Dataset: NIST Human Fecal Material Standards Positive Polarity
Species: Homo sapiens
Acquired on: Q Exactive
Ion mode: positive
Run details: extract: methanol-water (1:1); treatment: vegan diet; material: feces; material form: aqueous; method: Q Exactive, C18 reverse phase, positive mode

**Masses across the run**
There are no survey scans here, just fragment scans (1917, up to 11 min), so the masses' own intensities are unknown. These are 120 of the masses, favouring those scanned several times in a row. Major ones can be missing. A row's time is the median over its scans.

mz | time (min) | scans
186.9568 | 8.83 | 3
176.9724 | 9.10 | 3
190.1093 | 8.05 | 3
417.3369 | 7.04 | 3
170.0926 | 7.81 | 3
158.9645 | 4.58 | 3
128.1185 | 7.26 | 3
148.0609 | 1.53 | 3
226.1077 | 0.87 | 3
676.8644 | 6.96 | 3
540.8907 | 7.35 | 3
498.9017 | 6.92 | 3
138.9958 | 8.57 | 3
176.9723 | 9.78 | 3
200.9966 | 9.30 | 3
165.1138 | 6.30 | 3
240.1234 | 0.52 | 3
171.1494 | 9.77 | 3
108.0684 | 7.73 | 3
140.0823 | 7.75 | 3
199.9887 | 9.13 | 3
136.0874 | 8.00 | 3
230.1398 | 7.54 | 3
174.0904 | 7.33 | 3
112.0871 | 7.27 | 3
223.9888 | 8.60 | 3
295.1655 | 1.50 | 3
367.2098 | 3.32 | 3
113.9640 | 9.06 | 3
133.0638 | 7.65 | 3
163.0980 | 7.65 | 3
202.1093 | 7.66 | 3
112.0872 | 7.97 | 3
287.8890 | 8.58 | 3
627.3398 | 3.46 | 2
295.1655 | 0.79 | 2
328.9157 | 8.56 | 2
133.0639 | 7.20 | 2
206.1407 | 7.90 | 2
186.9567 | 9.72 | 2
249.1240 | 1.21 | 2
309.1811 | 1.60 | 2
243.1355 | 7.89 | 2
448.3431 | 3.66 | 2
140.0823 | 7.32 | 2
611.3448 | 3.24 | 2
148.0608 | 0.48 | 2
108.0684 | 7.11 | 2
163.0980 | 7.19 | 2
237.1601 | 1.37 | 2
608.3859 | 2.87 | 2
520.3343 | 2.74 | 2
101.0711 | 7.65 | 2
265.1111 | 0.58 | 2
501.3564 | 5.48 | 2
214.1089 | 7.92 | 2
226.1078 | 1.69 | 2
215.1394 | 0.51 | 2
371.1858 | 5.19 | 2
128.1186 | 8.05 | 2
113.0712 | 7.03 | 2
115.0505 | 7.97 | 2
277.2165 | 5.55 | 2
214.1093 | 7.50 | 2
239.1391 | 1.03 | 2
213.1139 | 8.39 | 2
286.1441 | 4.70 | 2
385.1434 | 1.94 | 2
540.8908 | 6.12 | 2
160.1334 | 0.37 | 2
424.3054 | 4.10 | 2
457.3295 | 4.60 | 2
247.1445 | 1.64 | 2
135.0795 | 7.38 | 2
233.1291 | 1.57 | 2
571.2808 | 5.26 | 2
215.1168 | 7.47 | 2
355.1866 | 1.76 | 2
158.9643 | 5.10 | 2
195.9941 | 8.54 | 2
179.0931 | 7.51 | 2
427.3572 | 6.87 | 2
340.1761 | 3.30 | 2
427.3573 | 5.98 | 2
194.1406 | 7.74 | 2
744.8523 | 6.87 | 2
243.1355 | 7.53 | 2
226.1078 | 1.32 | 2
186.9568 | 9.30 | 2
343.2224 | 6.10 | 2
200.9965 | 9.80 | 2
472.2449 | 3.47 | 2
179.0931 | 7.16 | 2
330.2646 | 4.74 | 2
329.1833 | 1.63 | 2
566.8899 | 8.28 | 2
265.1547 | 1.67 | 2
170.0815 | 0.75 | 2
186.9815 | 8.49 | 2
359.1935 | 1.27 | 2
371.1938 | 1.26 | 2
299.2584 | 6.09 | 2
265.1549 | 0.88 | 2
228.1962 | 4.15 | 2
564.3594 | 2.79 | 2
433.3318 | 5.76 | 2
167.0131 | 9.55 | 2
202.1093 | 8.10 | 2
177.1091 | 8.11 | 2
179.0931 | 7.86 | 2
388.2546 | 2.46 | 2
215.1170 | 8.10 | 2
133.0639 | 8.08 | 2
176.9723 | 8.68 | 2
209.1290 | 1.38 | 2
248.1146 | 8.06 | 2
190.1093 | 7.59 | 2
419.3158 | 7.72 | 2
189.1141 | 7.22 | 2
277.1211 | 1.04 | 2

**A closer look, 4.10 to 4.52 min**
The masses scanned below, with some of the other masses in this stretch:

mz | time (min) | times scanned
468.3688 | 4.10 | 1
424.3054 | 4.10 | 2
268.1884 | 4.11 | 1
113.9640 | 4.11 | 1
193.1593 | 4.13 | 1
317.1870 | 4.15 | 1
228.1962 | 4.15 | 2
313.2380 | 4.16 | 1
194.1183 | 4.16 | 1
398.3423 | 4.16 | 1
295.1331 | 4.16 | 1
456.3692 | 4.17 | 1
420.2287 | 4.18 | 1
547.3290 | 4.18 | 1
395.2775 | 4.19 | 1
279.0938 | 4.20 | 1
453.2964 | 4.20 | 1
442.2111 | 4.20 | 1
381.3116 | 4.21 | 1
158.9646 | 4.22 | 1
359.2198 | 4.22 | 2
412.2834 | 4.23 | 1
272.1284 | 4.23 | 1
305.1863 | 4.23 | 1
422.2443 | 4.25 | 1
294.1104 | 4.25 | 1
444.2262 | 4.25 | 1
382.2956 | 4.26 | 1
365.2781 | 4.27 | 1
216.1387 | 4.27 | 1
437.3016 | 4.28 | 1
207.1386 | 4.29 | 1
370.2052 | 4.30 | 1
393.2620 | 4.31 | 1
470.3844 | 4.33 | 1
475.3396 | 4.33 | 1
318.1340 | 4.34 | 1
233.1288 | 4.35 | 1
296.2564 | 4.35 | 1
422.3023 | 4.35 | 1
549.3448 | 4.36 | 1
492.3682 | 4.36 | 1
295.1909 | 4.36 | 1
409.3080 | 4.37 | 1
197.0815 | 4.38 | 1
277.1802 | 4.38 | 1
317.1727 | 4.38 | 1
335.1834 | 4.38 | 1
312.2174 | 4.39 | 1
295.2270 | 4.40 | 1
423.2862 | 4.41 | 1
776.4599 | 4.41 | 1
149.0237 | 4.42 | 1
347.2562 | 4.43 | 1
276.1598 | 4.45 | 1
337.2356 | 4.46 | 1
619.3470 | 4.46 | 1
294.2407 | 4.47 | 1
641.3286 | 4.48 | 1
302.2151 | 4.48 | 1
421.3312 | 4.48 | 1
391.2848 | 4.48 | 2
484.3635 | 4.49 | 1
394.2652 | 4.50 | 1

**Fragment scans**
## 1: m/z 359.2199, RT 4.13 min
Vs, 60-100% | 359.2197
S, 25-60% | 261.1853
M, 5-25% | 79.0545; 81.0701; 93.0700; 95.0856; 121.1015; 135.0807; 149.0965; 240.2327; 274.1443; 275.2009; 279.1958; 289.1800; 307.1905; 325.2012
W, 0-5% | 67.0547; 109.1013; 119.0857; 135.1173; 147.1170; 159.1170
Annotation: Likely formula C20H32O4 ([M+Na]+, ion C20H32NaO4+).
Peak assignments: 67.0547 C5H7+; 79.0545 C6H7+; 81.0701 C6H9+; 93.0700 C7H9+; 95.0856 C7H11+; 109.1013 C8H13+; 119.0857 C9H11+; 121.1015 C9H13+; 135.0807 C9H11O+; 135.1173 C10H15+; 147.1170 C11H15+; 149.0965 C10H13O+; 159.1170 C12H15+; 261.1853 C17H25O2+ (loss of C3H7NaO2); 275.2009 C18H27O2+ (loss of C2H5NaO2); 279.1958 C17H27O3+ (loss of C3H5NaO); 289.1800 C18H25O3+; 307.1905 C18H27O4+ (loss of C2H5Na); 359.2197 precursor

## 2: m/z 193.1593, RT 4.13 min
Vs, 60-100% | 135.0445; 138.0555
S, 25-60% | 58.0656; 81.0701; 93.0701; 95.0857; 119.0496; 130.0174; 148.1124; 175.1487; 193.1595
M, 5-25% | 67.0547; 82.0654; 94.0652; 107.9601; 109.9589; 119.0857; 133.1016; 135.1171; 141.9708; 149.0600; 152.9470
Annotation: Ion formula C13H21O+; adduct and structure open. This scan alone may not settle the call. Much of the strong signal is not assigned to this ion.

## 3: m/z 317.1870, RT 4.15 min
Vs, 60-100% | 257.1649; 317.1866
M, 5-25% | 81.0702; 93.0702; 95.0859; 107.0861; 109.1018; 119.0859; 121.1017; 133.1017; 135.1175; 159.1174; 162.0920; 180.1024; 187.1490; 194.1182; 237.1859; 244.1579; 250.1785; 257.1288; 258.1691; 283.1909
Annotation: Likely formula C18H24N2O3 ([M+H]+, ion C18H25N2O3+). This scan alone may not settle the call.
Peak assignments: 81.0702 C6H9+; 93.0702 C7H9+; 95.0859 C7H11+; 107.0861 C8H11+; 109.1018 C8H13+; 119.0859 C9H11+; 121.1017 C9H13+; 133.1017 C10H13+; 135.1175 C10H15+; 159.1174 C12H15+; 162.0920 C10H12NO+; 180.1024 C10H14NO2+; 187.1490 C14H19+; 194.1182 C11H16NO2+; 257.1288 C15H17N2O2+ (loss of C3H8O); 257.1649 C16H21N2O+ (loss of C2H4O2); 317.1866 precursor

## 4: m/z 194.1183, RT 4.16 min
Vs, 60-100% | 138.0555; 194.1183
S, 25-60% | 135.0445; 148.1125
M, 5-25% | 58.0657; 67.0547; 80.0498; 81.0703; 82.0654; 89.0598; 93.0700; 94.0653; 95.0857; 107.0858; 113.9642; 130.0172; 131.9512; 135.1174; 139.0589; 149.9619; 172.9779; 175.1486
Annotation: Likely formula C11H15NO2 ([M+H]+, ion C11H16NO2+).
Peak assignments: 58.0657 C3H8N+; 67.0547 C5H7+; 80.0498 C5H6N+; 81.0703 C6H9+; 82.0654 C5H8N+; 93.0700 C7H9+; 94.0653 C6H8N+; 95.0857 C7H11+ (loss of C4H5NO2); 107.0858 C8H11+ (loss of C3H5NO2); 135.0445 C8H7O2+ (loss of C3H9N); 135.1174 C10H15+ (loss of CHNO2); 138.0555 C7H8NO2+ (loss of C4H8); 148.1125 C10H14N+ (loss of CH2O2); 194.1183 precursor

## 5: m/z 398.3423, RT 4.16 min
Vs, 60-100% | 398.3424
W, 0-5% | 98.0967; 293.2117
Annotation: Likely formula C27H43NO ([M+H]+, ion C27H44NO+). This scan alone may not settle the call.
Ranked candidates for C27H43NO [M+H]+: Solanidine, CC1CCC2C(C)C3C(CC4C5CC=C6CC(O)CCC6(C)C5CCC43C)N2C1 31%; CC1CCC2C(C)C3C(CC4C5CCC6=CC(O)CCC6(C)C5CCC43C)N2C1 9%; 5alpha-Solanidan-3-on, CC1CCC2C(C)C3C(CC4C5CCC6CC(=O)CCC6(C)C5CCC43C)N2C1 8%; CC1CCC2C(C)C3CCC4C5CC=C6CC(O)CCC6(C)C5CCC34CN2C1 5%; none of these 47%
Peak assignments: 98.0967 C6H12N+; 398.3424 precursor

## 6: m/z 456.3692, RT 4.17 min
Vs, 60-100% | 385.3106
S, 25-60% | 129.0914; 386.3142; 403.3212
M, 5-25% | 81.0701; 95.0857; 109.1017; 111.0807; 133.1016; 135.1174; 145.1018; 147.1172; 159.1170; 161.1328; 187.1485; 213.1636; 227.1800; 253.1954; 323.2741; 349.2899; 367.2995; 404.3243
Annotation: Tentatively CC(O)C(O)CCC(C)C1CCC2C3C(O)CC4CC(O)CCC4(C)C3CC(O)C12C or a related isomer (C26H46O5, [M+NH4]+).
Ranked candidates for C26H46O5 [M+NH4]+: CC(O)C(O)CCC(C)C1CCC2C3C(O)CC4CC(O)CCC4(C)C3CC(O)C12C 22%; CC(CCC(O)CCO)C1CCC2C3C(O)CC4CC(O)CCC4(C)C3CC(O)C12C 13%; none of these 65%
Peak assignments: 81.0701 C6H9+; 95.0857 C7H11+; 109.1017 C8H13+; 111.0807 C7H11O+; 129.0914 C7H13O2+; 133.1016 C10H13+; 135.1174 C10H15+; 145.1018 C11H13+; 147.1172 C11H15+; 159.1170 C12H15+; 161.1328 C12H17+; 187.1485 C14H19+; 213.1636 C16H21+; 227.1800 C17H23+; 323.2741 C24H35+; 367.2995 C26H39O+; 385.3106 C26H41O2+; 403.3212 C26H43O3+ (loss of 2 H2O + NH3)

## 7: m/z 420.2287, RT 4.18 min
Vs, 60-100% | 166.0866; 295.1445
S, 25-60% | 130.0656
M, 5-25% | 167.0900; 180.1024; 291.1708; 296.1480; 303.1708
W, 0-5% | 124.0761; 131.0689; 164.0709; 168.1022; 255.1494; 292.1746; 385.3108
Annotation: Tentative composition C25H30N3O3+.
Peak assignments: 130.0656 C9H8N+; 166.0866 C9H12NO2+; 180.1024 C10H14NO2+; 291.1708 C16H23N2O3+; 295.1445 C18H19N2O2+; 303.1708 C17H23N2O3+

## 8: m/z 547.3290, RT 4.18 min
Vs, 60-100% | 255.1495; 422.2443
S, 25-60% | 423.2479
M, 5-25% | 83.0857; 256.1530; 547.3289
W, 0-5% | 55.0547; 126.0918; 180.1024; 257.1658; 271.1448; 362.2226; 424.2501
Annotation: Likely formula C32H42N4O4 ([M+H]+, ion C32H43N4O4+).
Peak assignments: 83.0857 C6H11+; 255.1495 C16H19N2O+; 271.1448 C16H19N2O2+; 362.2226 C23H28N3O+; 422.2443 C25H32N3O3+; 547.3289 precursor

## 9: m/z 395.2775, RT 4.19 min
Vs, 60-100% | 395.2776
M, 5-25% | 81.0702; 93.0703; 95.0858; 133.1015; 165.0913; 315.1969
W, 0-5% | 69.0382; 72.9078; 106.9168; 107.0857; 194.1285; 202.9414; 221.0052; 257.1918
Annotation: Tentative composition C21H40NaO5+. This scan alone may not settle the call.
Peak assignments: 81.0702 C6H9+; 93.0703 C7H9+; 95.0858 C7H11+; 107.0857 C8H11+; 133.1015 C10H13+; 165.0913 C10H13O2+; 395.2776 precursor

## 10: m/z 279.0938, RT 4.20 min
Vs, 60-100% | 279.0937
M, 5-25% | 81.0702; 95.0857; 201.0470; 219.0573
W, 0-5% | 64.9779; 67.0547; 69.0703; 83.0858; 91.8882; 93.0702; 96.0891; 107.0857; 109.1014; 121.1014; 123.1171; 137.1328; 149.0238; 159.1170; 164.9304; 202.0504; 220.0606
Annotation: Ion formula C18H16OP+; adduct and structure open.

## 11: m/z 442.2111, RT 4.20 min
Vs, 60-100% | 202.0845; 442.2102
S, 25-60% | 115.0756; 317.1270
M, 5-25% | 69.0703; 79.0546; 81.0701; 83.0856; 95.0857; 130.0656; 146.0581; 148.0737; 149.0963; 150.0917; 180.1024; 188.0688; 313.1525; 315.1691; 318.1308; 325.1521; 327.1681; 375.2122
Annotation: Likely formula C25H29N3O3 ([M+Na]+, ion C25H29N3NaO3+).
Peak assignments: 69.0703 C5H9+; 79.0546 C6H7+; 81.0701 C6H9+; 83.0856 C6H11+; 95.0857 C7H11+; 115.0756 C6H11O2+; 130.0656 C9H8N+; 146.0581 C7H9NNaO+; 148.0737 C7H11NNaO+; 149.0963 C10H13O+; 150.0917 C9H12NO+; 180.1024 C10H14NO2+; 188.0688 C9H11NNaO2+; 202.0845 C10H13NNaO2+; 313.1525 C16H22N2NaO3+; 315.1691 C16H24N2NaO3+; 317.1270 C18H18N2NaO2+; 325.1521 C17H22N2NaO3+; 327.1681 C17H24N2NaO3+; 442.2102 precursor

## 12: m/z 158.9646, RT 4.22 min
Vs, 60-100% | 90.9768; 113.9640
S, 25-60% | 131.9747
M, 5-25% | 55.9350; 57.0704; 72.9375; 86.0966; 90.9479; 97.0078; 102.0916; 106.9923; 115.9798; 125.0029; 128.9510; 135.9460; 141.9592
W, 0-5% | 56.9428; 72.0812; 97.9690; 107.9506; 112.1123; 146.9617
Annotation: Likely salt cluster ion.

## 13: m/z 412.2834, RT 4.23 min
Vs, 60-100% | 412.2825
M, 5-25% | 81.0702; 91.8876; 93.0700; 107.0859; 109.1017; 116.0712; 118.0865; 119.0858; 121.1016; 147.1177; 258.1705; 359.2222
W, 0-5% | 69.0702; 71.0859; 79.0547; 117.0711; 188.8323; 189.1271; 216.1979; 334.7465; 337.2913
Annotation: Tentative composition C24H39NNaO3+.
Peak assignments: 69.0702 C5H9+; 71.0859 C5H11+; 79.0547 C6H7+; 81.0702 C6H9+; 93.0700 C7H9+; 107.0859 C8H11+; 109.1017 C8H13+; 116.0712 C5H10NO2+; 117.0711 C9H9+; 118.0865 C5H12NO2+; 119.0858 C9H11+; 121.1016 C9H13+; 147.1177 C11H15+; 189.1271 C13H17O+; 412.2825 precursor

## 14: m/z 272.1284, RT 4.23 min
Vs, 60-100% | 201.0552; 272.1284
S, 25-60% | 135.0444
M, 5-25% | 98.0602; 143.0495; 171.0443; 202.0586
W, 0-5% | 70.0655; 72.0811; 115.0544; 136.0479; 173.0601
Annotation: Neutral formula C16H17NO3 ([M+H]+); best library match Piperyline, SMILES O=C(C=CC=Cc1ccc2c(c1)OCO2)N1CCCC1.
Peak assignments: 98.0602 C5H8NO+ (piece *C(=O)N1CCCC1); 115.0544 C9H7+; 135.0444 C8H7O2+; 143.0495 C10H7O+; 171.0443 C11H7O2+; 173.0601 C11H9O2+ (piece *C=CC=Cc1ccc2c(c1)OCO2); 201.0552 C12H9O3+ (piece *C(=O)C=CC=Cc1ccc2c(c1)OCO2); 272.1284 precursor

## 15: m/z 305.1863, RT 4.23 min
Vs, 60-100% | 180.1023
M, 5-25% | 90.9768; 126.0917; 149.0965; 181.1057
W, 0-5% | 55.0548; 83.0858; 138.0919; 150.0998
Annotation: Tentative formulas, best first: C17H25N2O3+ 0.83. If right, neutral C17H24N2O3, [M+H]+. If C17H25N2O3+: assigned product ions: 180.1023 C10H14NO2+, 149.0965 C10H13O+, 138.0919 C8H12NO+, 126.0917 C7H12NO+. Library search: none.

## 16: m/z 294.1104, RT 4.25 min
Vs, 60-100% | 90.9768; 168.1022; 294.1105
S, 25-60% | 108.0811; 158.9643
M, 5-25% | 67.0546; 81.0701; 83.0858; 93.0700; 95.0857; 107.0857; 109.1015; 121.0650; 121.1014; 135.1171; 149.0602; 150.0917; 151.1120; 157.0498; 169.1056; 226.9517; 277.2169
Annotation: Comes out with scan 14, and the two masses fit one molecule, C16H17NO3, as [M+H]+ there and [M+Na]+ here. That would make the ion C16H17NNaO3+.
Peak assignments: 67.0546 C5H7+; 81.0701 C6H9+; 83.0858 C6H11+; 93.0700 C7H9+; 95.0857 C7H11+; 107.0857 C8H11+; 108.0811 C7H10N+; 109.1015 C8H13+; 121.0650 C8H9O+; 121.1014 C9H13+; 135.1171 C10H15+; 149.0602 C9H9O2+; 150.0917 C9H12NO+; 151.1120 C10H15O+; 168.1022 C9H14NO2+; 294.1105 precursor

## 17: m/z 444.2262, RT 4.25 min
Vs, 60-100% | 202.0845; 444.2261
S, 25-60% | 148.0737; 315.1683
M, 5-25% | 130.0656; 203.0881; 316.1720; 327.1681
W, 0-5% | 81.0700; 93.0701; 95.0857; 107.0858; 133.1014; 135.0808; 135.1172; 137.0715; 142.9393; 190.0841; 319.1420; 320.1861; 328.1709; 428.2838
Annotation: Tentative composition C25H31N3NaO3+.
Peak assignments: 95.0857 C7H11+; 130.0656 C9H8N+; 137.0715 C7H9N2O+; 148.0737 C7H11NNaO+; 190.0841 C9H13NNaO2+; 202.0845 C10H13NNaO2+; 315.1683 C16H24N2NaO3+; 319.1420 C18H20N2NaO2+; 327.1681 C17H24N2NaO3+; 444.2261 precursor

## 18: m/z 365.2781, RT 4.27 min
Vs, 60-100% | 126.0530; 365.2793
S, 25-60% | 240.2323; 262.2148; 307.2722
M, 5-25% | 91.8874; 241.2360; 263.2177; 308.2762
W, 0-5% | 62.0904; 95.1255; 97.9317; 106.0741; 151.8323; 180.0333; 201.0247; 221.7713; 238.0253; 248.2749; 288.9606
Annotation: [M+Na]+ of C19H38N2O3; probably Lauramidopropyl betaine, CCCCCCCCCCCC(=O)NCCC[N+](C)(C)CC(=O)[O-] or a near isomer. Another ion of the same compound would help confirm this.
Peak assignments: 126.0530 C4H9NNaO2+; 240.2323 C15H30NO+; 262.2148 C15H29NNaO+; 307.2722 C17H36N2NaO+ (loss of C2H2O2); 365.2793 precursor

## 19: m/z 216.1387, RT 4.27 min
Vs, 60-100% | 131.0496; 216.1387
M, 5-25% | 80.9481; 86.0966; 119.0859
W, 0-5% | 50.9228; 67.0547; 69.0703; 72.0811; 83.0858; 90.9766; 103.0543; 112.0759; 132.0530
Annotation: Tentatively N-Cinnamoylpiperidine, O=C(C=Cc1ccccc1)N1CCCCC1 (C14H17NO, [M+H]+).
Ranked candidates for C14H17NO [M+H]+: N-Cinnamoylpiperidine, O=C(C=Cc1ccccc1)N1CCCCC1 68%; none of these 32%
Peak assignments: 86.0966 C5H12N+; 112.0759 C6H10NO+; 119.0859 C9H11+ (loss of C5H7NO); 131.0496 C9H7O+ (loss of C5H11N); 216.1387 precursor

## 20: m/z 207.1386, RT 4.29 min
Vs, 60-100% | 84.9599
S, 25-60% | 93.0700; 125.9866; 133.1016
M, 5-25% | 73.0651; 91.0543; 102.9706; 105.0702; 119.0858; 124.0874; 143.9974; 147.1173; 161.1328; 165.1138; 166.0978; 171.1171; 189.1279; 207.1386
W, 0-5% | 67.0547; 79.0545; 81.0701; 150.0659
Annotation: Likely formula C13H18O2 ([M+H]+, ion C13H19O2+). Much of the strong signal is not assigned to this ion.

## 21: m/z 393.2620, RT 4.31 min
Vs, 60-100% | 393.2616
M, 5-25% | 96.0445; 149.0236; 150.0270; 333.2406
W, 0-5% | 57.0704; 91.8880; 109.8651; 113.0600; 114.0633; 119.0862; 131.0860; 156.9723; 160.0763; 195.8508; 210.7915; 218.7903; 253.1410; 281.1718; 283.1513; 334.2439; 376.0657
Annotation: Ion formula C21H38NaO5+; adduct and structure open. This scan alone may not settle the call.

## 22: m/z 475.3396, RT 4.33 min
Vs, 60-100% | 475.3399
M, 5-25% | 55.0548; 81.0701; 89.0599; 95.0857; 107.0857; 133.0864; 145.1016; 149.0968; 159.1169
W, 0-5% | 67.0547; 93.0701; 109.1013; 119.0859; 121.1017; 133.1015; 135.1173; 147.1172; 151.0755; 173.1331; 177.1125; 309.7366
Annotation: Likely formula C27H48O5 ([M+Na]+, ion C27H48NaO5+).
Peak assignments: 55.0548 C4H7+; 67.0547 C5H7+; 81.0701 C6H9+; 93.0701 C7H9+; 95.0857 C7H11+; 107.0857 C8H11+; 109.1013 C8H13+; 119.0859 C9H11+; 121.1017 C9H13+; 133.1015 C10H13+; 135.1173 C10H15+; 145.1016 C11H13+; 147.1172 C11H15+; 149.0968 C10H13O+; 151.0755 C9H11O2+; 159.1169 C12H15+; 173.1331 C13H17+; 475.3399 precursor

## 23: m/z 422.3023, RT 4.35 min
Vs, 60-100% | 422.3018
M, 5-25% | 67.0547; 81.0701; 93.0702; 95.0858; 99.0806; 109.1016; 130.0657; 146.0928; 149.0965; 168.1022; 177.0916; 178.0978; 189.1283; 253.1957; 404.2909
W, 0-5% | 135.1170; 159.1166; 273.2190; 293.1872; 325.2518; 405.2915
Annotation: Tentative composition C23H40N3O4+.
Peak assignments: 67.0547 C5H7+; 81.0701 C6H9+; 93.0702 C7H9+; 95.0858 C7H11+; 99.0806 C6H11O+; 109.1016 C8H13+; 130.0657 C9H8N+; 135.1170 C10H15+; 146.0928 C5H12N3O2+; 149.0965 C10H13O+; 159.1166 C12H15+; 168.1022 C9H14NO2+; 177.0916 C11H13O2+; 178.0978 C9H12N3O+; 189.1283 C13H17O+; 293.1872 C16H25N2O3+; 325.2518 C21H31N3+•; 404.2909 C23H38N3O3+ (loss of H2O); 422.3018 precursor

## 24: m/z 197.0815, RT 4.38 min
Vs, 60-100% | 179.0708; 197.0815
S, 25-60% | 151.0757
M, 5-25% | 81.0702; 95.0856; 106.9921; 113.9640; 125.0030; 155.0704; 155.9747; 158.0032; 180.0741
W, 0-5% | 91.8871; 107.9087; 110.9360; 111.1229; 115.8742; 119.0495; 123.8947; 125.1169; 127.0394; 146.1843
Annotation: Tentatively Xanthoxylin, COc1cc(O)c(C(C)=O)c(OC)c1 or a related isomer (C10H12O4, [M+H]+). This scan alone may not settle the call.
Ranked candidates for C10H12O4 [M+H]+: Xanthoxylin, COc1cc(O)c(C(C)=O)c(OC)c1 30%; none of these 70%
Peak assignments: 81.0702 C6H9+; 95.0856 C7H11+; 127.0394 C6H7O3+ (loss of C4H6O); 151.0757 C9H11O2+ (loss of CH2O2); 155.0704 C8H11O3+ (loss of C2H2O); 179.0708 C10H11O3+ (loss of H2O); 197.0815 precursor

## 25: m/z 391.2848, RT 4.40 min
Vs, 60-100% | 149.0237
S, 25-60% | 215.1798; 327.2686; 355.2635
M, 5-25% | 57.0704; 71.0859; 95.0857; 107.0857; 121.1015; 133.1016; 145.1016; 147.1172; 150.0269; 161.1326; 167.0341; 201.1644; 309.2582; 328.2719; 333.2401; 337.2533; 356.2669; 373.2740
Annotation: Ion formula C24H39O4+; adduct and structure open. Class: Steroids and steroid derivatives.
Peak assignments: 57.0704 C4H9+; 71.0859 C5H11+; 95.0857 C7H11+; 107.0857 C8H11+; 121.1015 C9H13+; 133.1016 C10H13+; 145.1016 C11H13+; 147.1172 C11H15+; 149.0237 C8H5O3+; 161.1326 C12H17+; 167.0341 C8H7O4+; 201.1644 C15H21+; 215.1798 C16H23+; 309.2582 C23H33+; 327.2686 C23H35O+ (loss of CH2O2 + H2O); 337.2533 C24H33O+ (loss of 3 H2O); 355.2635 C24H35O2+ (loss of 2 H2O); 373.2740 C24H37O3+ (loss of H2O)

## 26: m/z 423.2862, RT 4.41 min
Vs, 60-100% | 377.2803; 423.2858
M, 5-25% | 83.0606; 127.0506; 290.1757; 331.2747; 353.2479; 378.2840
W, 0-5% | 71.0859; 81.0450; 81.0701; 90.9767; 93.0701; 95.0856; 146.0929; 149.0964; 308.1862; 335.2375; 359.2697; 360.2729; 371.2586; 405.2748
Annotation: Likely formula C23H38N2O5 ([M+H]+, ion C23H39N2O5+).
Peak assignments: 71.0859 C5H11+; 81.0450 C4H5N2+; 81.0701 C6H9+; 83.0606 C4H7N2+; 93.0701 C7H9+; 95.0856 C7H11+; 127.0506 C5H7N2O2+; 149.0964 C10H13O+; 290.1757 C17H24NO3+; 308.1862 C17H26NO4+; 331.2747 C21H35N2O+ (loss of C2H4O4); 359.2697 C22H35N2O2+ (loss of CH2O2 + H2O); 377.2803 C22H37N2O3+ (loss of CH2O2); 405.2748 C23H37N2O4+ (loss of H2O); 423.2858 precursor

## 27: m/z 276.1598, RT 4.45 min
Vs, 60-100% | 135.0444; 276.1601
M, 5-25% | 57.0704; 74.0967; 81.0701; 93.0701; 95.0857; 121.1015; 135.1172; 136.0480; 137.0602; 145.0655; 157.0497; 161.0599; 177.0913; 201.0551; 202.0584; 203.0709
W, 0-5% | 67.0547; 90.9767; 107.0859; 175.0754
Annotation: Ion formula C16H22NO3+; adduct and structure open.
Peak assignments: 57.0704 C4H9+; 67.0547 C5H7+; 74.0967 C4H12N+; 81.0701 C6H9+; 93.0701 C7H9+; 95.0857 C7H11+; 107.0859 C8H11+; 121.1015 C9H13+; 135.0444 C8H7O2+; 135.1172 C10H15+; 137.0602 C8H9O2+; 145.0655 C10H9O+; 161.0599 C10H9O2+; 175.0754 C11H11O2+; 177.0913 C11H13O2+ (loss of C5H9NO); 203.0709 C12H11O3+ (loss of C4H11N); 276.1601 precursor

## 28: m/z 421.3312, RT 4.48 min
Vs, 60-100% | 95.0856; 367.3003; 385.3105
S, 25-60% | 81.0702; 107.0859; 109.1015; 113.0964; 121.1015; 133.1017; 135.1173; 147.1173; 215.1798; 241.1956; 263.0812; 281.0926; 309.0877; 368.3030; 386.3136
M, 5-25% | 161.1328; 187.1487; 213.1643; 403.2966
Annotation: Ion formula C26H45O4+; adduct and structure open. Class: Steroids and steroid derivatives.
Peak assignments: 81.0702 C6H9+; 95.0856 C7H11+; 107.0859 C8H11+; 109.1015 C8H13+; 113.0964 C7H13O+; 121.1015 C9H13+; 133.1017 C10H13+; 135.1173 C10H15+; 147.1173 C11H15+; 161.1328 C12H17+; 187.1487 C14H19+; 213.1643 C16H21+; 215.1798 C16H23+; 367.3003 C26H39O+ (loss of 3 H2O); 385.3105 C26H41O2+ (loss of 2 H2O)

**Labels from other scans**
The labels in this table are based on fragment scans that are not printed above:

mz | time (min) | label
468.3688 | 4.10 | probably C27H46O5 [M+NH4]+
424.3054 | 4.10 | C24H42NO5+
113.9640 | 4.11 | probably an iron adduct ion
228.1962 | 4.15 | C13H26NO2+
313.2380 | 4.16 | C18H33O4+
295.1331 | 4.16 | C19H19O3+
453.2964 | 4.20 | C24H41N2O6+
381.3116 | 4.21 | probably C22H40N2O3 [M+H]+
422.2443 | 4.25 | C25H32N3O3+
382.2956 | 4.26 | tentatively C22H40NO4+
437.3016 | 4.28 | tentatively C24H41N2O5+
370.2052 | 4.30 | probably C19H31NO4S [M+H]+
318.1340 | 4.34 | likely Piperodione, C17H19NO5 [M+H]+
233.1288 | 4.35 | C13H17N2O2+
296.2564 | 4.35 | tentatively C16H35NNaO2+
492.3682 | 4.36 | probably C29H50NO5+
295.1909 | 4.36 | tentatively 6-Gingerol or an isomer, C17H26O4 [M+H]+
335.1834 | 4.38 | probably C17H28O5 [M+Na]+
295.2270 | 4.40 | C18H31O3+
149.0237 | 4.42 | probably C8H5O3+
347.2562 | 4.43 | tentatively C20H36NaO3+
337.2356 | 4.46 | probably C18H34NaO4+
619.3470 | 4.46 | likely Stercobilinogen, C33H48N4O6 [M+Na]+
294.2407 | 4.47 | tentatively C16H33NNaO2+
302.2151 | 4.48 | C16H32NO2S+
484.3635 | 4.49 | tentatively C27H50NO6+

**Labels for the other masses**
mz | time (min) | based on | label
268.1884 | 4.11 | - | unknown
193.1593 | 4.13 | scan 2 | probably C13H21O+ (the spectrum may be mixed)
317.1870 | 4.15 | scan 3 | probably C18H24N2O3 [M+H]+
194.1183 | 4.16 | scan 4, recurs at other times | probably C11H15NO2 [M+H]+ (perhaps background, or a peak's tail)
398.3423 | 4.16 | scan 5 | probably C27H43NO [M+H]+
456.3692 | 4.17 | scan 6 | tentatively CC(O)C(O)CCC(C)C1CCC2C3C(O)CC4CC(O)CCC4(C)C3CC(O)C12C or an isomer, C26H46O5 [M+NH4]+
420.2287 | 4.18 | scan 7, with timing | probably [M+H]+ of the molecule that gives 442.2111 (C25H29N3O3)
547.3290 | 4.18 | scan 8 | probably C32H42N4O4 [M+H]+
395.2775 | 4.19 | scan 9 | tentatively C21H40NaO5+
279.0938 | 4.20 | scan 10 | probably C18H16OP+
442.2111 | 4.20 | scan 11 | probably C25H29N3O3 [M+Na]+
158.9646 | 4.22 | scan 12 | probably a salt cluster ion
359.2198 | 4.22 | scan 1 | probably C20H32O4 [M+Na]+
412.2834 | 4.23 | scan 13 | tentatively C24H39NNaO3+
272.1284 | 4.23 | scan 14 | putatively Piperyline, C16H17NO3 [M+H]+
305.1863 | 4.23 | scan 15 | unknown
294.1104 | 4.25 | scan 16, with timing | probably [M+Na]+ of the molecule that gives 272.1284 (putatively Piperyline)
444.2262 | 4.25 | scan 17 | tentatively C25H31N3NaO3+
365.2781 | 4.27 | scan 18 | likely Lauramidopropyl betaine or an isomer, C19H38N2O3 [M+Na]+, usually a lab contaminant
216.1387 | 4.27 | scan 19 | tentatively N-Cinnamoylpiperidine, C14H17NO [M+H]+
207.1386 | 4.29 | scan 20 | probably C13H18O2 [M+H]+ (the spectrum may be mixed)
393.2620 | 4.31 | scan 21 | probably C21H38NaO5+
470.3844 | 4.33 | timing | probably [M+NH4]+ of the molecule that gives 475.3396 (C27H48O5)
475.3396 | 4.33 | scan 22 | probably C27H48O5 [M+Na]+
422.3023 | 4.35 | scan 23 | tentatively C23H40N3O4+
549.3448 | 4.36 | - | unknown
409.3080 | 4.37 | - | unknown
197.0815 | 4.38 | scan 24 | tentatively Xanthoxylin or an isomer, C10H12O4 [M+H]+
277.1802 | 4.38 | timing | probably [M+H-H2O]+ of the molecule that gives 295.1909 (tentatively 6-Gingerol or an isomer)
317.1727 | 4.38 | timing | probably [M+Na]+ of the molecule that gives 295.1909 (tentatively 6-Gingerol or an isomer)
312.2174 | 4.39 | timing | probably [M+NH4]+ of the molecule that gives 295.1909 (tentatively 6-Gingerol or an isomer)
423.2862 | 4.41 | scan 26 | probably C23H38N2O5 [M+H]+
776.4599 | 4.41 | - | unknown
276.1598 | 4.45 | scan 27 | C16H22NO3+
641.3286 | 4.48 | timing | probably [M+2Na-H]+ of the molecule that gives 619.3470 (likely Stercobilinogen)
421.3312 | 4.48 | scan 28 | C26H45O4+
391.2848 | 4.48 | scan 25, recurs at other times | C24H39O4+ (perhaps background, or a peak's tail)
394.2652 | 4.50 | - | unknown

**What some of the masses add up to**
- At 4.20 min, 2 masses probably come from one molecule, C25H29N3O3: 442.2111 [M+Na]+ and 420.2287 [M+H]+.
- At 4.23 min, 2 masses probably come from one molecule, putatively Piperyline (C16H17NO3): 272.1284 [M+H]+ and 294.1104 [M+Na]+.
- At 4.33 min, 2 masses probably come from one molecule, C27H48O5: 475.3396 [M+Na]+ and 470.3844 [M+NH4]+.
- At 4.36 min, 4 masses probably come from one molecule, tentatively 6-Gingerol or an isomer (C17H26O4): 295.1909 [M+H]+, 317.1727 [M+Na]+, 312.2174 [M+NH4]+ and 277.1802 [M+H-H2O]+.
- At 4.46 min, 2 masses probably come from one molecule, likely Stercobilinogen (C33H48N4O6): 619.3470 [M+Na]+ and 641.3286 [M+2Na-H]+.